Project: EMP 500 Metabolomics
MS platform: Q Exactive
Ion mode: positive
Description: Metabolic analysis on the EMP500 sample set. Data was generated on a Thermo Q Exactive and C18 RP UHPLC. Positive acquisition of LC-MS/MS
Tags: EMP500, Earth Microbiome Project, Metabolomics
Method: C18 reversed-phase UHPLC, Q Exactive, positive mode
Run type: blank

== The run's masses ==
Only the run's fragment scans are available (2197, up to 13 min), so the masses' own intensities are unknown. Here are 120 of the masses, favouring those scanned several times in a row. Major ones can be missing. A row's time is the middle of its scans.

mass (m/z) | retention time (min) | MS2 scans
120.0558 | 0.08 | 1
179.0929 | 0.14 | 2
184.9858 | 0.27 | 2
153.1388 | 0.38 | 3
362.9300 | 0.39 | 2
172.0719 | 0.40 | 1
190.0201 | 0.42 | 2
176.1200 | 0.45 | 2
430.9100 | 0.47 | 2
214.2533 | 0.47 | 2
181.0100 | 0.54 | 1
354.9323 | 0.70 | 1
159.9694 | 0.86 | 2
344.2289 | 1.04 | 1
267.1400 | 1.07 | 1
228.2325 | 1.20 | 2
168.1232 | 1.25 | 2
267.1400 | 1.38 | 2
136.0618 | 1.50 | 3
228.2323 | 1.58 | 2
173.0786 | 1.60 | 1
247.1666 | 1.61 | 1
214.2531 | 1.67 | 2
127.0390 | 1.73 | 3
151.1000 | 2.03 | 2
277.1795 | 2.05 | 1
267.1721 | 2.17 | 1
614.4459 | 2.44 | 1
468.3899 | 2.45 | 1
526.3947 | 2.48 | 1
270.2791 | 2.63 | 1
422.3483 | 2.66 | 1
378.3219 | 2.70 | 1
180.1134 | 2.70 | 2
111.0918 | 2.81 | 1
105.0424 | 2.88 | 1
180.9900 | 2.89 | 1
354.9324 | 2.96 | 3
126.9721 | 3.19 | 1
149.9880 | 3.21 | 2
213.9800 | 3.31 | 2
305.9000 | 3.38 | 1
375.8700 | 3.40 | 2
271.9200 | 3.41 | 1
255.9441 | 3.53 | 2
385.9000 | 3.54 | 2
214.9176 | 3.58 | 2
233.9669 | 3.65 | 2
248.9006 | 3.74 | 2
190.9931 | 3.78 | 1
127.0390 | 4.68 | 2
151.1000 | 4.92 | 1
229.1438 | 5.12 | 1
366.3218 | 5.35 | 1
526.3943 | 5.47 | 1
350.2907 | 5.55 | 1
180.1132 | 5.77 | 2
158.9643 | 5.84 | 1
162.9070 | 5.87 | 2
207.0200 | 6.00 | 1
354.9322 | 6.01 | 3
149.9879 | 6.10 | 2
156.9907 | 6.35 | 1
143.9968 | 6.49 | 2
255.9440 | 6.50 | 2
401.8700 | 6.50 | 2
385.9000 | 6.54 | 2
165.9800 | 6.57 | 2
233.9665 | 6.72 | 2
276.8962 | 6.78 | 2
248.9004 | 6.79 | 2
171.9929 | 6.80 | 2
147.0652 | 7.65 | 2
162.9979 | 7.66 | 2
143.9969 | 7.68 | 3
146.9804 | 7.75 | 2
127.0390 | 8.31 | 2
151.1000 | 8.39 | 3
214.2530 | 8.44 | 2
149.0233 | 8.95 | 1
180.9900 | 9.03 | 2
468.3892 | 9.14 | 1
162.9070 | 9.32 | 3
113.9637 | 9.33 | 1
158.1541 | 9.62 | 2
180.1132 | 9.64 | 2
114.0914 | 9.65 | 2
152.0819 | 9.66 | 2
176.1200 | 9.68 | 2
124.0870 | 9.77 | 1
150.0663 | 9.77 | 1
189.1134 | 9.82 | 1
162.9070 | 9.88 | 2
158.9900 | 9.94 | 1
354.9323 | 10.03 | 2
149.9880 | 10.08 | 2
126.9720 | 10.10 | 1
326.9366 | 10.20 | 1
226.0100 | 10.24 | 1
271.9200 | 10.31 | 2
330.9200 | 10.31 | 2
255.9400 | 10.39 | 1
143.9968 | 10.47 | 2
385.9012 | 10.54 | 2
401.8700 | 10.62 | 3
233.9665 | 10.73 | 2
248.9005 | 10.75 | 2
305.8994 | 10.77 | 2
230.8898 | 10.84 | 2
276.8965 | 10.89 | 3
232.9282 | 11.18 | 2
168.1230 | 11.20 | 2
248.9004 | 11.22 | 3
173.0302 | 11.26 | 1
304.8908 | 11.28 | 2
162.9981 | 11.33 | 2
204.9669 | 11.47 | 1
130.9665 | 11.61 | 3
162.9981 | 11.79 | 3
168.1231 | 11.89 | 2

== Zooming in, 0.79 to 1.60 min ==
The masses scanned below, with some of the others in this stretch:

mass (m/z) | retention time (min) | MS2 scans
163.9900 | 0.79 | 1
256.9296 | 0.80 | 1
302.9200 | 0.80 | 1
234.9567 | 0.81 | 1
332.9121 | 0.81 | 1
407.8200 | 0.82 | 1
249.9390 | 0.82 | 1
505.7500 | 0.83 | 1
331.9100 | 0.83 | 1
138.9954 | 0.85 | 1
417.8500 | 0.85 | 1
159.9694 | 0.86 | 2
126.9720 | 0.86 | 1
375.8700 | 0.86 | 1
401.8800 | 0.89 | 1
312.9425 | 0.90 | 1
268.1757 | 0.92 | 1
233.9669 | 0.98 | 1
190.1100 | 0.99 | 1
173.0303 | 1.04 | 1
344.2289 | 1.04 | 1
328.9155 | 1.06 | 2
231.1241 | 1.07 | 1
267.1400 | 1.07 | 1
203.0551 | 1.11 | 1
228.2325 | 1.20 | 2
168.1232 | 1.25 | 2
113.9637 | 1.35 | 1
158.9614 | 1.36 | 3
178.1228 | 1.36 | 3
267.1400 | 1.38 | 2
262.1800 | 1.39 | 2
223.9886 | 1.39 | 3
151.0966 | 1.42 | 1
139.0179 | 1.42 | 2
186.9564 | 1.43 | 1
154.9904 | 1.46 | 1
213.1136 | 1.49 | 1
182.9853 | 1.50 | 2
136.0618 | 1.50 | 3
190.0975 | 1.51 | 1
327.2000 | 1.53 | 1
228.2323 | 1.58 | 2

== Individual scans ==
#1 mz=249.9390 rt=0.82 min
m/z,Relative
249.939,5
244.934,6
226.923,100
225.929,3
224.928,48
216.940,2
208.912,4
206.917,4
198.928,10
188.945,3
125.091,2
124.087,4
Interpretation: Likely inorganic or metal-containing ion. Estimated probability 0.80.

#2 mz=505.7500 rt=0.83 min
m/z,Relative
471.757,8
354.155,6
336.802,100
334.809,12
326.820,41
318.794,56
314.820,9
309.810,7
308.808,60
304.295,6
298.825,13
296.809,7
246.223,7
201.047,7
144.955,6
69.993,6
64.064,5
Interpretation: Likely inorganic or metal-containing ion. Estimated probability 0.80.

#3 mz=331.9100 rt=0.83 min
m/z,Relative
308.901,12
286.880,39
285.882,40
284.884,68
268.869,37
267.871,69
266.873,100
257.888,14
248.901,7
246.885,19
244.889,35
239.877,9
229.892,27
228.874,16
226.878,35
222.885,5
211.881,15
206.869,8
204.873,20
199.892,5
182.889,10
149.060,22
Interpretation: Likely inorganic or metal-containing ion. Estimated probability 0.80.

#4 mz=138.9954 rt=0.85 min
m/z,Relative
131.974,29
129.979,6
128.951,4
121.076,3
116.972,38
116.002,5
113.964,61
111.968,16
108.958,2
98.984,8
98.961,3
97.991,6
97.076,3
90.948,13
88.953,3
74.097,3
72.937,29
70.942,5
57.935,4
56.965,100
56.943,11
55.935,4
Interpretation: Likely inorganic or metal-containing ion. Estimated probability 0.80.

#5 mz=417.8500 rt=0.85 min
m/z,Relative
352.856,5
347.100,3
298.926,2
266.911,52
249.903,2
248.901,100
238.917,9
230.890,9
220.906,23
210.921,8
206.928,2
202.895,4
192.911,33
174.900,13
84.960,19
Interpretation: Likely inorganic or metal-containing ion. Estimated probability 0.80.

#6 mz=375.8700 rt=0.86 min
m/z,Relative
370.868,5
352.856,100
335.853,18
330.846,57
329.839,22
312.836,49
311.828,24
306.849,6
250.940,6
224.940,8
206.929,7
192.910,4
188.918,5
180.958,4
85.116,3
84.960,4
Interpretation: Likely inorganic or metal-containing ion. Estimated probability 0.80.

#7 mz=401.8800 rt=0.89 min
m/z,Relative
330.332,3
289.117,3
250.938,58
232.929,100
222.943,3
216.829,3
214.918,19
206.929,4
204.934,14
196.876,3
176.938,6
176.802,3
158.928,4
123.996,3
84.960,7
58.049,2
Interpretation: Likely inorganic or metal-containing ion. Estimated probability 0.80.

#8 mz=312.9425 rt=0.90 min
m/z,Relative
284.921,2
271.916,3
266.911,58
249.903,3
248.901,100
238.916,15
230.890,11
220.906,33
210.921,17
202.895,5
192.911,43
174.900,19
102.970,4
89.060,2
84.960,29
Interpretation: Likely inorganic or metal-containing ion. Estimated probability 0.80.

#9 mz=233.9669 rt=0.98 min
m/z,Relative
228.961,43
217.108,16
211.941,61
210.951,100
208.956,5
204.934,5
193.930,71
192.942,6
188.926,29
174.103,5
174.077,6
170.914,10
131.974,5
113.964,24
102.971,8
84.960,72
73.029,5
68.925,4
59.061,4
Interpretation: Likely inorganic or metal-containing ion. Estimated probability 0.80.

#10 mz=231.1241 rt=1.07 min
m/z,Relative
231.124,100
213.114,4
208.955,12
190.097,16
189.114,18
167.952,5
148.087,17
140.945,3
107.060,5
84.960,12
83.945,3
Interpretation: Tentative composition C12H15N4O+. Estimated probability 0.72.
Peak assignments:
  107.060 C6H7N2+
  148.087 C8H10N3+ (C4H5NO lost)
  189.114 C10H13N4+ (C2H2O lost)
  190.097 C10H12N3O+ (C2H3N lost)
  213.114 C12H13N4+ (H2O lost)
  231.124 C12H15N4O+ (precursor)

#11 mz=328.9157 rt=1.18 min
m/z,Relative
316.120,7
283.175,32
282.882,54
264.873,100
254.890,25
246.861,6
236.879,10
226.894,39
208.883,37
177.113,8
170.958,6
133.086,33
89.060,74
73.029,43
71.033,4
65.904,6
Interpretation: Likely inorganic or metal-containing ion. Estimated probability 0.80.

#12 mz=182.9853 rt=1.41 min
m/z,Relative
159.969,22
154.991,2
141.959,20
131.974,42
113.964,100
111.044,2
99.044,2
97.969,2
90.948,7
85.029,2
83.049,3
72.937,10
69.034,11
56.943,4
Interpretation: Likely inorganic or metal-containing ion. Estimated probability 0.80.

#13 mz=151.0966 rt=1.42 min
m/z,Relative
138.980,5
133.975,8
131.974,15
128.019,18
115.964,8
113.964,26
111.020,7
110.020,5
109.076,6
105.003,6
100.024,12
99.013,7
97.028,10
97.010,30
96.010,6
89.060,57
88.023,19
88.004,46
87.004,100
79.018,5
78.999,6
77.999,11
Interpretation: Ion formula C6H15O4+; adduct and structure open. Some main peaks are unassigned, so the spectrum may be mixed.

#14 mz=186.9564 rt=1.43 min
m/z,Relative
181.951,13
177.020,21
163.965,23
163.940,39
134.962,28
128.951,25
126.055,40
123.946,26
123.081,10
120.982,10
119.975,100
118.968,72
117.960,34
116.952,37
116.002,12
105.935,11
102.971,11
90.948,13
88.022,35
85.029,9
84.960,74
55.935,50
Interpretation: Likely inorganic or metal-containing ion. Estimated probability 0.80.

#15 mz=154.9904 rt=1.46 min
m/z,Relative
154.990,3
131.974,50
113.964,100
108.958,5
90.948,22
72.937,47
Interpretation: Likely inorganic or metal-containing ion. Estimated probability 0.80.

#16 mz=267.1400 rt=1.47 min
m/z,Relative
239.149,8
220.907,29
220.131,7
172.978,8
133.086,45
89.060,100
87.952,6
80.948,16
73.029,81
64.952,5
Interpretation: By mass alone: 89.060 C4H9O2+, 73.029 C3H5O2+.

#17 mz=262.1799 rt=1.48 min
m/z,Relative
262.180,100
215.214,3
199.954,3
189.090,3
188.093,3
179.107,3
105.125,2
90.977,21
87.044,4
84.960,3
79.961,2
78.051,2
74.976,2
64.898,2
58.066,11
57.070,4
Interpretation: Ion formula C16H24NO2+; adduct and structure open. This scan alone may not settle the call.

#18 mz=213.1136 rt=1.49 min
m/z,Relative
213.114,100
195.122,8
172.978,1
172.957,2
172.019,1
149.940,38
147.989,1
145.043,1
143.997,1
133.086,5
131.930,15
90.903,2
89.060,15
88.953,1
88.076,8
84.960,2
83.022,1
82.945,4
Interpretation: Likely inorganic or metal-containing ion. This scan alone may not settle the call. Estimated probability 0.77.

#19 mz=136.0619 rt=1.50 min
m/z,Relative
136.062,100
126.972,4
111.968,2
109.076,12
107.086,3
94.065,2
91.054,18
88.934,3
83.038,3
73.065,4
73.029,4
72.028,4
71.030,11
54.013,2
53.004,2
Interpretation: Tentative composition C5H6N5+. This scan alone may not settle the call.

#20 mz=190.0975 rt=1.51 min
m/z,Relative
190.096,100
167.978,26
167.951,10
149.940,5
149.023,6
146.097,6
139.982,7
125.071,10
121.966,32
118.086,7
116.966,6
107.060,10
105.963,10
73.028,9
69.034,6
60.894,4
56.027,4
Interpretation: Ion formula C10H12N3O+; adduct and structure open. This scan alone may not settle the call.

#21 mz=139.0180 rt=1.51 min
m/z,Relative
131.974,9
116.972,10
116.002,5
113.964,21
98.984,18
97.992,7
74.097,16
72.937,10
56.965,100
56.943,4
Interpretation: Likely inorganic or metal-containing ion. This scan alone may not settle the call. Estimated probability 0.78.

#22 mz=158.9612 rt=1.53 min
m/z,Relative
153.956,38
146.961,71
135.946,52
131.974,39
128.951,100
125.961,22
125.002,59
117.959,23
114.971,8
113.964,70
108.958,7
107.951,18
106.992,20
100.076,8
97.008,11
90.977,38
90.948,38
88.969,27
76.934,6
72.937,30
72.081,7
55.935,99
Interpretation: Likely inorganic or metal-containing ion. Estimated probability 0.80.

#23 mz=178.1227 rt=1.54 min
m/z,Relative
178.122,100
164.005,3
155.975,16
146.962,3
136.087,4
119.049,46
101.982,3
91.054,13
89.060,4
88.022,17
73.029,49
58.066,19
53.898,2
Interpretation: Ion formula C11H16NO+; adduct and structure open.

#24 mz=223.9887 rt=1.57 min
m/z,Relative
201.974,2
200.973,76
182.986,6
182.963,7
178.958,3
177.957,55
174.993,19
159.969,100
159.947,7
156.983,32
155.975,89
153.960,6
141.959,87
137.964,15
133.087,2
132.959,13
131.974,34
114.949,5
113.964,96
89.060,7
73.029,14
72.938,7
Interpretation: Likely inorganic or metal-containing ion. Estimated probability 0.80.

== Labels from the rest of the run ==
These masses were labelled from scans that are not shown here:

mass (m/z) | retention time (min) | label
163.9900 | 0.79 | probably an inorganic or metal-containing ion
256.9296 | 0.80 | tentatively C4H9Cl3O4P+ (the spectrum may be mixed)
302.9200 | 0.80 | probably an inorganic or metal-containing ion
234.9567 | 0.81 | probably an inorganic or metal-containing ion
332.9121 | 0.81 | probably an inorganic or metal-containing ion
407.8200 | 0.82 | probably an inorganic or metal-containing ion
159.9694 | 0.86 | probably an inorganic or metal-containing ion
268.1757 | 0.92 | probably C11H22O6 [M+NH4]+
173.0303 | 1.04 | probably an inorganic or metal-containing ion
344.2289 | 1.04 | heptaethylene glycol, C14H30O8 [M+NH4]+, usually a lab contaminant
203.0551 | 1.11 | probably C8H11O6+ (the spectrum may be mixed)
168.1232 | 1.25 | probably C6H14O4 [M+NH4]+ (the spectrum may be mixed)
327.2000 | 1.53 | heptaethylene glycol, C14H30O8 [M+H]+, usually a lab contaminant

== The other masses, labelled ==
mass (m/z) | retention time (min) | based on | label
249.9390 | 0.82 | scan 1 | probably an inorganic or metal-containing ion
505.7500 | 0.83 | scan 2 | probably an inorganic or metal-containing ion
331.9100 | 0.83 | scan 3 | probably an inorganic or metal-containing ion
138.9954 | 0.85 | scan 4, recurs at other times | probably an inorganic or metal-containing ion (perhaps background, or a peak's tail)
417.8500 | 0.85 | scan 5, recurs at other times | probably an inorganic or metal-containing ion (perhaps background, or a peak's tail)
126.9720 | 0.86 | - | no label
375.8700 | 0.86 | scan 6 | probably an inorganic or metal-containing ion
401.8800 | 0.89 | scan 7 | probably an inorganic or metal-containing ion
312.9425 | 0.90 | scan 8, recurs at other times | probably an inorganic or metal-containing ion (perhaps background, or a peak's tail)
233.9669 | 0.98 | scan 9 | probably an inorganic or metal-containing ion
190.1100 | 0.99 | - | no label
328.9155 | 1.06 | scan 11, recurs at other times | probably an inorganic or metal-containing ion (perhaps background, or a peak's tail)
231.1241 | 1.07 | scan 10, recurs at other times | tentatively C12H15N4O+ (perhaps background, or a peak's tail)
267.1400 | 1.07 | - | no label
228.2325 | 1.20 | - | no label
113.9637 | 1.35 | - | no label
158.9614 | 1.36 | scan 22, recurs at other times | probably an inorganic or metal-containing ion (perhaps background, or a peak's tail)
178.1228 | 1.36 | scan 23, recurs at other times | probably C11H16NO+ (perhaps background, or a peak's tail)
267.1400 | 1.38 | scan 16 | no label
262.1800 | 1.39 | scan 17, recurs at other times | probably C16H24NO2+ (perhaps background, or a peak's tail)
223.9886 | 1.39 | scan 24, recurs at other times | probably an inorganic or metal-containing ion (perhaps background, or a peak's tail)
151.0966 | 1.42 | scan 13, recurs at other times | probably C6H15O4+ (the spectrum may be mixed) (perhaps background, or a peak's tail)
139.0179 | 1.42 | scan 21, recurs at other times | probably an inorganic or metal-containing ion (perhaps background, or a peak's tail)
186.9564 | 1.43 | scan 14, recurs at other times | probably an inorganic or metal-containing ion (perhaps background, or a peak's tail)
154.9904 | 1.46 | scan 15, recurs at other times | probably an inorganic or metal-containing ion (perhaps background, or a peak's tail)
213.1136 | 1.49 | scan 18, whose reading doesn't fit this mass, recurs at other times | no label (perhaps background, or a peak's tail)
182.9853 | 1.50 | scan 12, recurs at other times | probably an inorganic or metal-containing ion (perhaps background, or a peak's tail)
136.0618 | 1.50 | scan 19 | tentatively C5H6N5+
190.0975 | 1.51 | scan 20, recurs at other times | probably C10H12N3O+ (perhaps background, or a peak's tail)
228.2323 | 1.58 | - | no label